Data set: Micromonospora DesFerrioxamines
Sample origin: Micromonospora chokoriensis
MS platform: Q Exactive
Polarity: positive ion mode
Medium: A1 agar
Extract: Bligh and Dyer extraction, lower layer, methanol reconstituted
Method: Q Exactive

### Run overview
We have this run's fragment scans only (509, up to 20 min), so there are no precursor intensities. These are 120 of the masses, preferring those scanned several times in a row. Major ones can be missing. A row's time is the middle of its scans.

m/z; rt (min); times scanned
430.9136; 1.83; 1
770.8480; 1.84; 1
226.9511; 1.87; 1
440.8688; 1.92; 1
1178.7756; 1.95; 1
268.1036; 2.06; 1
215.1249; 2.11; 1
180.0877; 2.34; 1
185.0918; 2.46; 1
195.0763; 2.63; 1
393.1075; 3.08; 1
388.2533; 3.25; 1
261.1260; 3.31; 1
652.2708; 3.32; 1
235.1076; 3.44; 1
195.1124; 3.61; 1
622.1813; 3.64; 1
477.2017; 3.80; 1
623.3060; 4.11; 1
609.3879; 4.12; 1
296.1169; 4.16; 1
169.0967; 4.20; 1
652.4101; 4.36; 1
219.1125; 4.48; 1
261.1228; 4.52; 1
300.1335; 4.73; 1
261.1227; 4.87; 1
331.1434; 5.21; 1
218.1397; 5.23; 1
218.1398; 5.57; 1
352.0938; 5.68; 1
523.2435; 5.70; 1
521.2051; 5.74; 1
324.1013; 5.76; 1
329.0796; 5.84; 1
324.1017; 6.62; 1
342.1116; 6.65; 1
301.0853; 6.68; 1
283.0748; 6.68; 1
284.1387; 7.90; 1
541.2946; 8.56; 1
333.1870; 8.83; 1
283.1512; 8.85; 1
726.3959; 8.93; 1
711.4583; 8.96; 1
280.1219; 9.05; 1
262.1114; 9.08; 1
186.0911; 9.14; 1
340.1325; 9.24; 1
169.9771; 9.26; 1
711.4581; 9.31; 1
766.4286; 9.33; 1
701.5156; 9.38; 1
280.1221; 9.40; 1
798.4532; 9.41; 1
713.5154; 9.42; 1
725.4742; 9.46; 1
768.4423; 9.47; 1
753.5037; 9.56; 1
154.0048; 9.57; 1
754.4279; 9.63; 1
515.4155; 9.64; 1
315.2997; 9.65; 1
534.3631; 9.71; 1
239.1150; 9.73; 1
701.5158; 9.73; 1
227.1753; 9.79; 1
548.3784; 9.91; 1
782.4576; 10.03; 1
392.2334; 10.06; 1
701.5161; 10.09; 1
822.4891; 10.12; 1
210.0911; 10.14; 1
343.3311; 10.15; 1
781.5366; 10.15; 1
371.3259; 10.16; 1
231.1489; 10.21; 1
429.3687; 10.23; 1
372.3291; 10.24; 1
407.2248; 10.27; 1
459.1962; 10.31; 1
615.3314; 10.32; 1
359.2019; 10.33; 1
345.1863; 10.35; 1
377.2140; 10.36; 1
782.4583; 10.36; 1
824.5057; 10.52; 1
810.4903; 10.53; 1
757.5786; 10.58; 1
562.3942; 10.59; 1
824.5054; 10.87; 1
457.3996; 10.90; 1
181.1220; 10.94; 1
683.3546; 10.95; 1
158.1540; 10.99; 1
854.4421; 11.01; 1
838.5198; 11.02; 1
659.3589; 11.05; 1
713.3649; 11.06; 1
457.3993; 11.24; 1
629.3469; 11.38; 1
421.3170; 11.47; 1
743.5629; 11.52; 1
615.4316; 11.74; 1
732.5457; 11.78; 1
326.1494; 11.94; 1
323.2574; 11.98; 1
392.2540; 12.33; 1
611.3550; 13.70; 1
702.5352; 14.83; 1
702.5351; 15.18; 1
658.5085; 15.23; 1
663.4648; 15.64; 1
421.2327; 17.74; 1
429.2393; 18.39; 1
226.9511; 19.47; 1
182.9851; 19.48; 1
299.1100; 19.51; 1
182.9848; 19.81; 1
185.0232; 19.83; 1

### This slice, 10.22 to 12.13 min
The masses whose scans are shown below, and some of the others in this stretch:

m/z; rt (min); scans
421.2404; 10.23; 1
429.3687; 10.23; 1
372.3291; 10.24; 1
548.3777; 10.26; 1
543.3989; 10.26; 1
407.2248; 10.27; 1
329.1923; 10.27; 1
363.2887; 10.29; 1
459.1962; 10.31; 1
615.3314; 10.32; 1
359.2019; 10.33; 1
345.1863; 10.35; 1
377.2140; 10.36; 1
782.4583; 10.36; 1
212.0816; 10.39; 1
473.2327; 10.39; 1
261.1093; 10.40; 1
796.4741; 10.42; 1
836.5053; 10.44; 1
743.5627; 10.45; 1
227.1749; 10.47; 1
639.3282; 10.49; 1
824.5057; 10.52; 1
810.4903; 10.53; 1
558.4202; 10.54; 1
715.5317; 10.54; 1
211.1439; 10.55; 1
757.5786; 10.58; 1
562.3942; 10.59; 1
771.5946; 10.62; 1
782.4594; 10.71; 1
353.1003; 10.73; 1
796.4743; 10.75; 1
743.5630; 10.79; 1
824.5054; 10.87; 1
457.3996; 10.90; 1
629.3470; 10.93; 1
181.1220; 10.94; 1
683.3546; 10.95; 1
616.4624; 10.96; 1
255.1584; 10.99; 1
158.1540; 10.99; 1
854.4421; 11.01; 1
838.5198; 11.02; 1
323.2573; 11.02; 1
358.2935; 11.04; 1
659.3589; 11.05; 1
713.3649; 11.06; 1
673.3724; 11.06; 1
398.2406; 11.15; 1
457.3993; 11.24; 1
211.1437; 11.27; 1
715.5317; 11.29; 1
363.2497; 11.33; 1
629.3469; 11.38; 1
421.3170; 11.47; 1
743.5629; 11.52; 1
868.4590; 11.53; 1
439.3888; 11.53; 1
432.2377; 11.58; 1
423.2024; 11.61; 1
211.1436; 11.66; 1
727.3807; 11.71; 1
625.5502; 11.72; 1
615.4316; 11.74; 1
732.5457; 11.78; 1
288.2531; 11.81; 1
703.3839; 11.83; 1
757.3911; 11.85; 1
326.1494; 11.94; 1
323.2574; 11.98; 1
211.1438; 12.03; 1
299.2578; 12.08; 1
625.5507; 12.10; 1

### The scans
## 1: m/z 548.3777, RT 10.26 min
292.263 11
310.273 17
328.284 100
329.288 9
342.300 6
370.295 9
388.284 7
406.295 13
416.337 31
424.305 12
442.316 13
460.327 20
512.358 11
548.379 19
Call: Ion C28H54NO9+, likely [M+H]+ of C28H53NO9; structure open. (p = 0.83).
Annotated peaks:
292.263: C19H34NO+
310.273: C19H36NO2+
328.284: C19H38NO3+
342.300: C20H40NO3+
370.295: C21H40NO4+
416.337: C23H46NO5+
442.316: C24H44NO6+
460.327: C24H46NO7+
512.358: C28H50NO7+
548.379: C28H54NO9+ precursor

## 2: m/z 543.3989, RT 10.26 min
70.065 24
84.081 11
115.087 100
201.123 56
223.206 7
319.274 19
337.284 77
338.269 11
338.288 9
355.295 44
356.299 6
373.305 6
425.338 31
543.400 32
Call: Tentative formulas, best first: C29H55N2O7+, score 0.74. The first would be C29H54N2O7 as [M+H]+. Under C29H55N2O7+: fragments: 425.338 C24H45N2O4+, 373.305 C20H41N2O4+, 355.295 C20H39N2O3+, 338.269 C20H36NO3+, 337.284 C20H37N2O2+, 319.274 C20H35N2O+, 223.206 C15H27O+, 201.123 C9H17N2O3+, 115.087 C5H11N2O+, 84.081 C5H10N+, 70.065 C4H8N+.

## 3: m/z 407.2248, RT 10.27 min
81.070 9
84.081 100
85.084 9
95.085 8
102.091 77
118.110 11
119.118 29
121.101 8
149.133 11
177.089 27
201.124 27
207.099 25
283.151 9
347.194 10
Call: By mass alone: 149.133 C11H17+, 121.101 C9H13+, 119.118 C5H15N2O+, 102.091 C5H12NO+, 95.085 C7H11+, 84.081 C5H10N+, 81.070 C6H9+. Commonly read as 84.081 (lysine or pipecolate immonium), though other structures fit.

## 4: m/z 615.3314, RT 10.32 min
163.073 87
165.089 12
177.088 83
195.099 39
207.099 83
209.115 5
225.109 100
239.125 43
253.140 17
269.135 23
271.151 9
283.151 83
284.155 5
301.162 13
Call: Not annotated.

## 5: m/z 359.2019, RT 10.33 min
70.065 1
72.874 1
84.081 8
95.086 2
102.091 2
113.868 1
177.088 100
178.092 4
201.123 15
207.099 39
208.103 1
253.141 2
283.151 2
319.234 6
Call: Tentative composition C14H27N6O5+. (p = 0.90).
Annotated peaks:
84.081: C5H10N+
177.088: C7H9N6+
201.123: C9H17N2O3+

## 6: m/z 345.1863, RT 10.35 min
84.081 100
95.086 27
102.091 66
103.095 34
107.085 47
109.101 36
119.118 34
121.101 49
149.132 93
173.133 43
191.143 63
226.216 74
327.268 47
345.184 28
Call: By mass alone: 173.133 C13H17+, 149.132 C11H17+, 121.101 C9H13+, 119.118 C5H15N2O+, 109.101 C8H13+, 107.085 C8H11+, 102.091 C5H12NO+, 95.086 C7H11+, 84.081 C5H10N+. Commonly read as 84.081 (lysine or pipecolate immonium), though other structures fit.

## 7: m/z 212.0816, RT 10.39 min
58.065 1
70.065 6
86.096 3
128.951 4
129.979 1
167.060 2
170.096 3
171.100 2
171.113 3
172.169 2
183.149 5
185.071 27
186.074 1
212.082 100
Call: Ion C12H10N3O+, likely [M+H]+ of C12H9N3O; structure open. This scan alone may not settle the call. (p = 0.92).
Annotated peaks:
167.060: C11H7N2+
185.071: C11H9N2O+
212.082: C12H10N3O+ precursor
Ranked candidates for C12H9N3O [M+H]+:
9H-Pyrido[3,4-b]indole-1-carboxamide, NC(=O)c1nccc2c1[nH]c1ccccc12 (0.23)
9H-pyrido[3,4-b]indole-3-carboxamide, NC(=O)c1cc2c(cn1)[nH]c1ccccc12 (0.11)
none of these (0.66)

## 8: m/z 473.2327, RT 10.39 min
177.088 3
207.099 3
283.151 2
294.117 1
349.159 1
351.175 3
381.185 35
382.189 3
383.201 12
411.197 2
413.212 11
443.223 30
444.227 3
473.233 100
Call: Tentative composition C17H34N6NaO8+. (p = 0.67).
Annotated peaks:
381.185: C14H26N6NaO5+
383.201: C14H28N6NaO5+
411.197: C15H28N6NaO6+
413.212: C15H30N6NaO6+
443.223: C16H32N6NaO7+
473.233: C17H34N6NaO8+ precursor

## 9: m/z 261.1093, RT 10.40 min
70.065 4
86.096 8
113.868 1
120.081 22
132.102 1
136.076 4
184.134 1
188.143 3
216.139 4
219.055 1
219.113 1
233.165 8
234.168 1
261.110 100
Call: By mass alone: 136.076 C8H10NO+, 132.102 C6H14NO2+, 120.081 C8H10N+, 86.096 C5H12N+, 70.065 C4H8N+. Commonly read as 136.076 (tyrosine immonium), 120.081 (phenylalanine immonium), 86.096 (leucine or isoleucine immonium), though other structures fit.

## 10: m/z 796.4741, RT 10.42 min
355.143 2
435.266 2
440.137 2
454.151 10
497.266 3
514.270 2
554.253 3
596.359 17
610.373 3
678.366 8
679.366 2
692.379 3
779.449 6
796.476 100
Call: Neutral losses: NH3 to 779.449.

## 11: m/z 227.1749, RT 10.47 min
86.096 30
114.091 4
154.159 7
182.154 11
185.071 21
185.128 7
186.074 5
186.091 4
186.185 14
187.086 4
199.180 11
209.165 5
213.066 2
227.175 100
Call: Ion C12H23N2O2+, likely [M+H]+ of C12H22N2O2; structure open. (p = 0.87). Likely class: Carboxylic acids and derivatives.
Annotated peaks:
86.096: C5H12N+
114.091: C6H12NO+
154.159: C10H20N+
182.154: C11H20NO+
185.128: C9H17N2O2+
199.180: C11H23N2O+
209.165: C12H21N2O+
227.175: C12H23N2O2+ precursor
Ranked candidates for C12H22N2O2 [M+H]+:
Cyclo(L-leucyl-leucyl), CC(C)CC1NC(=O)C(CC(C)C)NC1=O (0.14)
cyclo(L-isoleucyl-isoleucyl), CCC(C)C1NC(=O)C(C(C)CC)NC1=O (0.06)
Cyclo-(Leu-Ile), CCC(C)C1N=C(O)C(CC(C)C)N=C1O (0.06)
3,3,6,6-tetraethylpiperazine-2,5-dione, CCC1(CC)NC(=O)C(CC)(CC)NC1=O (0.03)
none of these (0.71)

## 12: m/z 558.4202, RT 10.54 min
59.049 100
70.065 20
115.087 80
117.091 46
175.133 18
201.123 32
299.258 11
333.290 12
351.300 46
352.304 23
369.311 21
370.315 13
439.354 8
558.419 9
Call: Composition C27H60NO10+; not identified further. This scan alone may not settle the call.

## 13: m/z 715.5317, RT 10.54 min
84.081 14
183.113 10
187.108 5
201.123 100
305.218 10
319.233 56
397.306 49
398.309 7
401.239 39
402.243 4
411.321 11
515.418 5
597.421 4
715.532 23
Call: [M+H]+ of C36H70N6O8; a weak lead is CCCCCCCCCCCCC(=O)N(O)CCCCCNC(=O)CCC(=O)N(O)CCCCCNC(=O)CCC(=O)N(O)CCCCCN or something close to it. (p = 0.52).
Annotated peaks:
84.081: C5H10N+
183.113: C9H15N2O2+
187.108: C8H15N2O3+
201.123: C9H17N2O3+
305.218: C13H29N4O4+
319.233: C14H31N4O4+
397.306: C22H41N2O4+
401.239: C18H33N4O6+
411.321: C23H43N2O4+
515.418: C27H55N4O5+
715.532: C36H71N6O8+ precursor
Ranked candidates for C36H70N6O8 [M+H]+:
CCCCCCCCCCCCC(=O)N(O)CCCCCNC(=O)CCC(=O)N(O)CCCCCNC(=O)CCC(=O)N(O)CCCCCN (0.31)
CC(C)CCCCCCCCCC(=O)N(O)CCCCCNC(=O)CCC(=O)N(O)CCCCCNC(=O)CCC(=O)N(O)CCCCCN (0.29)
none of these (0.40)

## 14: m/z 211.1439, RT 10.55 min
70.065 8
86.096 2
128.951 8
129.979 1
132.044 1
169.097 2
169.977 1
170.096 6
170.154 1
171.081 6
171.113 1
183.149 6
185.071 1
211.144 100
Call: Ion C11H19N2O2+, likely [M+H]+ of C11H18N2O2; structure open.

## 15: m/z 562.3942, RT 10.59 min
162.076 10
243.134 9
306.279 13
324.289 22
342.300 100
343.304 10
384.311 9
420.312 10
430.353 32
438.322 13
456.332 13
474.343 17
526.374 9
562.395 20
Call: Neutral losses: C5H8O4 to 430.353. By mass alone: 162.076 C6H12NO4+.

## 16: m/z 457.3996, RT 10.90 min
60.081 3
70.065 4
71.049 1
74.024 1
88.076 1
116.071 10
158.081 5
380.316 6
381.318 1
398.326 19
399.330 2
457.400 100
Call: Tentative formulas, best first: C26H53N2O4+, score 0.73. The first would be C26H52N2O4 as [M+H]+. Under C26H53N2O4+: assigned product ions: 398.326 C23H44NO4+, 380.316 C23H42NO3+, 158.081 C7H12NO3+, 116.071 C5H10NO2+, 74.024 C2H4NO2+, 71.049 C4H7O+, 70.065 C4H8N+, 60.081 C3H10N+. Neutral losses: C3H9N to 398.326.

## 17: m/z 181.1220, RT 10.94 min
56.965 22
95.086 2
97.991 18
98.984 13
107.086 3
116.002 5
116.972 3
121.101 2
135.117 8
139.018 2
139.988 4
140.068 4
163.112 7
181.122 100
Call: Tentative composition C11H17O2+.

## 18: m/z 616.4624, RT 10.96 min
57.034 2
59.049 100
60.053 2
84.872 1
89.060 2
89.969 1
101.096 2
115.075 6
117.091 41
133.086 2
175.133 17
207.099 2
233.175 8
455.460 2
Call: Likely PPG (10), CC(O)COC(C)COC(C)COC(C)COC(C)COC(C)COC(C)COC(C)COC(C)COC(C)CO (C30H62O11, [M+NH4]+). (p = 0.81).
Annotated peaks:
59.049: C3H7O+
115.075: C6H11O2+
117.091: C6H13O2+
175.133: C9H19O3+
233.175: C12H25O4+
Ranked candidates for C30H62O11 [M+NH4]+:
PPG (10), CC(O)COC(C)COC(C)COC(C)COC(C)COC(C)COC(C)COC(C)COC(C)COC(C)CO (0.81)
CC(O)COC(C)COC(C)COC(C)COC(C)COCC(C)OCC(C)OCC(C)OCC(C)OCC(C)O (0.06)
none of these (0.13)

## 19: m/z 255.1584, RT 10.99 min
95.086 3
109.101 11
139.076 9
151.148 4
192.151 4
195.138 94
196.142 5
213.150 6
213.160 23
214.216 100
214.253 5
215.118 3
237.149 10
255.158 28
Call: Composition C14H23O4+; not identified further. This scan alone may not settle the call.

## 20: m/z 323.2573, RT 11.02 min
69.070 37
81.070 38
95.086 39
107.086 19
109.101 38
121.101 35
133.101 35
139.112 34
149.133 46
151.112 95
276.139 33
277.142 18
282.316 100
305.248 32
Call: Composition C20H35O3+; not identified further. (p = 0.99).
Annotated peaks:
69.070: C5H9+
81.070: C6H9+
95.086: C7H11+
107.086: C8H11+
109.101: C8H13+
121.101: C9H13+
133.101: C10H13+
139.112: C9H15O+
149.133: C11H17+
151.112: C10H15O+
305.248: C20H33O2+

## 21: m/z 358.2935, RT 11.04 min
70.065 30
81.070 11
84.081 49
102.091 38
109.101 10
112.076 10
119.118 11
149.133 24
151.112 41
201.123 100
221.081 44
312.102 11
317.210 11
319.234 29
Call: By mass alone: 151.112 C10H15O+, 149.133 C11H17+, 119.118 C5H15N2O+, 112.076 C6H10NO+, 109.101 C8H13+, 102.091 C5H12NO+, 84.081 C5H10N+, 81.070 C6H9+, 70.065 C4H8N+. Commonly read as 84.081 (lysine or pipecolate immonium), 70.065 (proline immonium), though other structures fit.

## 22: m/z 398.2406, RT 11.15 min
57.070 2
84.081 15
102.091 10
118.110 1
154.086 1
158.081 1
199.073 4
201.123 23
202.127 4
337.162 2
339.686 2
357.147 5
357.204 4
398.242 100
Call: By mass alone: 158.081 C7H12NO3+, 154.086 C8H12NO2+, 102.091 C5H12NO+, 84.081 C5H10N+, 57.070 C4H9+. Commonly read as 84.081 (lysine or pipecolate immonium), though other structures fit.

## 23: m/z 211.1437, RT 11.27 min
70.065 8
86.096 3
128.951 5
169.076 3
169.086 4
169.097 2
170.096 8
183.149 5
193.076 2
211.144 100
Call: Composition C11H19N2O2+; not identified further.

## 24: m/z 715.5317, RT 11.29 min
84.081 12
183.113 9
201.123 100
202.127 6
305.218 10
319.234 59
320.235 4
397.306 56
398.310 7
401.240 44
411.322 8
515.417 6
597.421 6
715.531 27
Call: [M+H]+ of C36H70N6O8; a weak lead is CCCCCCCCCCCCC(=O)N(O)CCCCCNC(=O)CCC(=O)N(O)CCCCCNC(=O)CCC(=O)N(O)CCCCCN or something close to it. (p = 0.52).
Annotated peaks:
84.081: C5H10N+
183.113: C9H15N2O2+
201.123: C9H17N2O3+
305.218: C13H29N4O4+
319.234: C14H31N4O4+
397.306: C22H41N2O4+
401.240: C18H33N4O6+
411.322: C23H43N2O4+
515.417: C27H55N4O5+
597.421: C31H57N4O7+
715.531: C36H71N6O8+ precursor
Ranked candidates for C36H70N6O8 [M+H]+:
CCCCCCCCCCCCC(=O)N(O)CCCCCNC(=O)CCC(=O)N(O)CCCCCNC(=O)CCC(=O)N(O)CCCCCN (0.31)
CC(C)CCCCCCCCCC(=O)N(O)CCCCCNC(=O)CCC(=O)N(O)CCCCCNC(=O)CCC(=O)N(O)CCCCCN (0.29)
none of these (0.40)

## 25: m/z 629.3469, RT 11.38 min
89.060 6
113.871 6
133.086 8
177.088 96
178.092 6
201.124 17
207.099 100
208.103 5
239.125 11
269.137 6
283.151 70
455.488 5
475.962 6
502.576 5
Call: By mass alone: 133.086 C6H13O3+, 89.060 C4H9O2+.

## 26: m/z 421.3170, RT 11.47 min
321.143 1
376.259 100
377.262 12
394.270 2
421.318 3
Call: Tentative composition C23H41N4O3+. (p = 0.51).
Annotated peaks:
376.259: C21H34N3O3+
421.318: C23H41N4O3+ precursor

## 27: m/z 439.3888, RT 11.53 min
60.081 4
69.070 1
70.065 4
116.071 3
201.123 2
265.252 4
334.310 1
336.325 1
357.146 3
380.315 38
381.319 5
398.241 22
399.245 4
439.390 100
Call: Neutral losses: C3H9N to 380.315. By mass alone: 116.071 C5H10NO2+, 70.065 C4H8N+, 60.081 C3H10N+.

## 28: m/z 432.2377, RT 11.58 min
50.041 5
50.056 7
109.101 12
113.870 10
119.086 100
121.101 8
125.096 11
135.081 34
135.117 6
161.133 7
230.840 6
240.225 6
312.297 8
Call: Tentative composition C24H34NO6+. (p = 0.63).
Annotated peaks:
109.101: C8H13+
119.086: C9H11+
121.101: C9H13+
125.096: C8H13O+
135.081: C9H11O+
135.117: C10H15+
161.133: C12H17+

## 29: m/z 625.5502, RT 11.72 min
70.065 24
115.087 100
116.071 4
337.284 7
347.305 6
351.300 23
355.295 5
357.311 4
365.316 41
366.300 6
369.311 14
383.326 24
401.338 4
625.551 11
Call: Ion C37H73N2O5+, likely [M+H]+ of C37H72N2O5; structure open. (p = 0.97).
Annotated peaks:
70.065: C4H8N+
115.087: C5H11N2O+
116.071: C5H10NO2+
337.284: C20H37N2O2+
351.300: C21H39N2O2+
355.295: C20H39N2O3+
365.316: C22H41N2O2+
366.300: C22H40NO3+
369.311: C21H41N2O3+
383.326: C22H43N2O3+
625.551: C37H73N2O5+ precursor
Ranked candidates for C37H72N2O5 [M+H]+:
Ornithine-containing lipid, CC(C)CCCCCCCCCCCC(=O)OC(CCCCCCCCCCCC(C)C)CC(=O)NC(CCCN)C(=O)O (0.19)
CCCCCCCCCCCCCCC(CC(=O)NC(CCCN)C(=O)O)OC(=O)CCCCCCCCCCCC(C)C (in silico) (0.05)
none of these (0.76)

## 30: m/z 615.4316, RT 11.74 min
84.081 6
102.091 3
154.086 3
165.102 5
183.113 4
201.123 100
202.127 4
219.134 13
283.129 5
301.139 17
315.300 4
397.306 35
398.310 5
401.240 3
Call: [M+H]+ of C31H58N4O8; a weak lead is CC(C)CCCCCCCCCC(=O)N(O)CCCCCNC(=O)CCC(=O)N(O)CCCCCNC(=O)CCC(=O)O or something close to it. (p = 0.62).
Annotated peaks:
84.081: C5H10N+
165.102: C9H13N2O+
201.123: C9H17N2O3+
219.134: C9H19N2O4+
283.129: C13H19N2O5+
301.139: C13H21N2O6+
315.300: C18H39N2O2+
397.306: C22H41N2O4+
Ranked candidates for C31H58N4O8 [M+H]+:
CC(C)CCCCCCCCCC(=O)N(O)CCCCCNC(=O)CCC(=O)N(O)CCCCCNC(=O)CCC(=O)O (0.16)
CCCCCCCCCCCCC(=O)N(O)CCCCCNC(=O)CCC(=O)N(O)CCCCCNC(=O)CCC(=O)O (in silico) (0.04)
none of these (0.80)

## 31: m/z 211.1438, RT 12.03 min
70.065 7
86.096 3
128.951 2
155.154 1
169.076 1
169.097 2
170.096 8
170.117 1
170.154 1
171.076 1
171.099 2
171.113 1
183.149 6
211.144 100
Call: Composition C11H19N2O2+; not identified further. (p = 0.99).
Annotated peaks:
70.065: C4H8N+
86.096: C5H12N+
155.154: C9H19N2+
169.097: C8H13N2O2+
170.117: C9H16NO2+
171.113: C8H15N2O2+
183.149: C10H19N2O+
211.144: C11H19N2O2+ precursor

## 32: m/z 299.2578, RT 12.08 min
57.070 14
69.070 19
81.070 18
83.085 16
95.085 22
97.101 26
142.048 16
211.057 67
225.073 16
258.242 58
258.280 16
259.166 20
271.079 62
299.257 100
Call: Tentative composition C18H35O3+.

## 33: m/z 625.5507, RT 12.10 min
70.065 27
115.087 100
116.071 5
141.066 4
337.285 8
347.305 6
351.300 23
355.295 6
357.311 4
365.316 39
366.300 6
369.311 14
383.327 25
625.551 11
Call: Ion C37H73N2O5+, likely [M+H]+ of C37H72N2O5; structure open. (p = 0.97). Likely class: Carboxylic acids and derivatives.
Annotated peaks:
70.065: C4H8N+
115.087: C5H11N2O+
116.071: C5H10NO2+
337.285: C20H37N2O2+
351.300: C21H39N2O2+
355.295: C20H39N2O3+
357.311: C20H41N2O3+
365.316: C22H41N2O2+
366.300: C22H40NO3+
369.311: C21H41N2O3+
383.327: C22H43N2O3+
625.551: C37H73N2O5+ precursor
Ranked candidates for C37H72N2O5 [M+H]+:
Ornithine-containing lipid, CC(C)CCCCCCCCCCCC(=O)OC(CCCCCCCCCCCC(C)C)CC(=O)NC(CCCN)C(=O)O (0.19)
CCCCCCCCCCCCCCC(CC(=O)NC(CCCN)C(=O)O)OC(=O)CCCCCCCCCCCC(C)C (in silico) (0.05)
none of these (0.76)

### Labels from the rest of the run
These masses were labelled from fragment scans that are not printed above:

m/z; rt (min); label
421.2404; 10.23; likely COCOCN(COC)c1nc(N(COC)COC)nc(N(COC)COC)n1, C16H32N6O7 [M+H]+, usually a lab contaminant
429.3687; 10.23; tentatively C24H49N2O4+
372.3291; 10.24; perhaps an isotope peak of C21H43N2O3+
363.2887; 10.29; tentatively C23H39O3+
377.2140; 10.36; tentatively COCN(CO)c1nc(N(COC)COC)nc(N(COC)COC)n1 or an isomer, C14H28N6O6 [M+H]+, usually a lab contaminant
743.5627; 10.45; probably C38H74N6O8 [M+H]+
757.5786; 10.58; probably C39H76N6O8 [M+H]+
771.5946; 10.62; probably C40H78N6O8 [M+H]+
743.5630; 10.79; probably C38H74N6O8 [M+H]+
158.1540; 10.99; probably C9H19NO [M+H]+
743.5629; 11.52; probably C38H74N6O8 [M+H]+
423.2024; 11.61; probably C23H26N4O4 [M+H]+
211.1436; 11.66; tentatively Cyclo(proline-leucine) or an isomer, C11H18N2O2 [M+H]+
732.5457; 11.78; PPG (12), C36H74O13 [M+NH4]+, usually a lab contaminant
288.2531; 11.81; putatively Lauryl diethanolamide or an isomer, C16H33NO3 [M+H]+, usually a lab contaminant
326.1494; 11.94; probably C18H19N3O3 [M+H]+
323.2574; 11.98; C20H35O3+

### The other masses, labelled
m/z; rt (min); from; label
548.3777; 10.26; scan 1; probably C28H53NO9 [M+H]+
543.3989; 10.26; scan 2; unknown
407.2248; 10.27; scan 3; unknown
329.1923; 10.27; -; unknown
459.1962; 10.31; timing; probably [M+K]+ of the molecule that gives 421.2404 (likely COCOCN(COC)c1nc(N(COC)COC)nc(N(COC)COC)n1), usually a lab contaminant
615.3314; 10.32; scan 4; unknown
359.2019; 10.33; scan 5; tentatively C14H27N6O5+
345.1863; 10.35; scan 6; unknown
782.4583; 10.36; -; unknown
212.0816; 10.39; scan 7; probably C12H9N3O [M+H]+
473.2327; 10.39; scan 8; tentatively C17H34N6NaO8+
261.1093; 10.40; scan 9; unknown
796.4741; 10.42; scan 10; unknown
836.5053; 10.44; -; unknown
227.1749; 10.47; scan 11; probably C12H22N2O2 [M+H]+
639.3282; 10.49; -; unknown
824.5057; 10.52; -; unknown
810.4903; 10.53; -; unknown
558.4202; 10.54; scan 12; probably C27H60NO10+
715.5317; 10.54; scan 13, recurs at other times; tentatively CCCCCCCCCCCCC(=O)N(O)CCCCCNC(=O)CCC(=O)N(O)CCCCCNC(=O)CCC(=O)N(O)CCCCCN or an isomer, C36H70N6O8 [M+H]+ (perhaps background, or a peak's tail)
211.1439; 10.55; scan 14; probably C11H18N2O2 [M+H]+
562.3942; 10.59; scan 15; unknown
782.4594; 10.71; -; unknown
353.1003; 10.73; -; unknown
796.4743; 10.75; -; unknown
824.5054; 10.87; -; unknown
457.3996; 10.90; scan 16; unknown
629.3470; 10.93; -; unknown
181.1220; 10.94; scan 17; tentatively C11H17O2+
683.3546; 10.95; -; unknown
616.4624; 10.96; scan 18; likely PPG (10), C30H62O11 [M+NH4]+, usually a lab contaminant
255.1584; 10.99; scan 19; probably C14H23O4+
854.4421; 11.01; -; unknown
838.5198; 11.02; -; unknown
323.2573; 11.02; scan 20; C20H35O3+
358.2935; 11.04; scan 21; unknown
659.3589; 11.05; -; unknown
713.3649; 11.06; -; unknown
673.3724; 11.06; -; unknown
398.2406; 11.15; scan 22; unknown
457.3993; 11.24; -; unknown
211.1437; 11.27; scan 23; probably C11H19N2O2+
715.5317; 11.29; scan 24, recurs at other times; tentatively CCCCCCCCCCCCC(=O)N(O)CCCCCNC(=O)CCC(=O)N(O)CCCCCNC(=O)CCC(=O)N(O)CCCCCN or an isomer, C36H70N6O8 [M+H]+ (perhaps background, or a peak's tail)
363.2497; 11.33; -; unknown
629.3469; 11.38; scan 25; unknown
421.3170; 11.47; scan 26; tentatively C23H41N4O3+
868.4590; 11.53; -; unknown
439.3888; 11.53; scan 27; unknown
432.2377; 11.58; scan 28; tentatively C24H34NO6+
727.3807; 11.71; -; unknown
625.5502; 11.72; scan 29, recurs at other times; probably C37H72N2O5 [M+H]+ (perhaps background, or a peak's tail)
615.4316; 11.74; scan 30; tentatively CC(C)CCCCCCCCCC(=O)N(O)CCCCCNC(=O)CCC(=O)N(O)CCCCCNC(=O)CCC(=O)O or an isomer, C31H58N4O8 [M+H]+
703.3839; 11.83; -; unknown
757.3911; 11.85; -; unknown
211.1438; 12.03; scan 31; C11H19N2O2+
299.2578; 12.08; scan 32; tentatively C18H35O3+
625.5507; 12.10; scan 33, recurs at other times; probably C37H72N2O5 [M+H]+ (perhaps background, or a peak's tail)

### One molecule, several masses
- At 10.23 min, 2 masses probably come from one molecule, likely COCOCN(COC)c1nc(N(COC)COC)nc(N(COC)COC)n1 (C16H32N6O7), usually a lab contaminant: 421.2404 [M+H]+ and 459.1962 [M+K]+.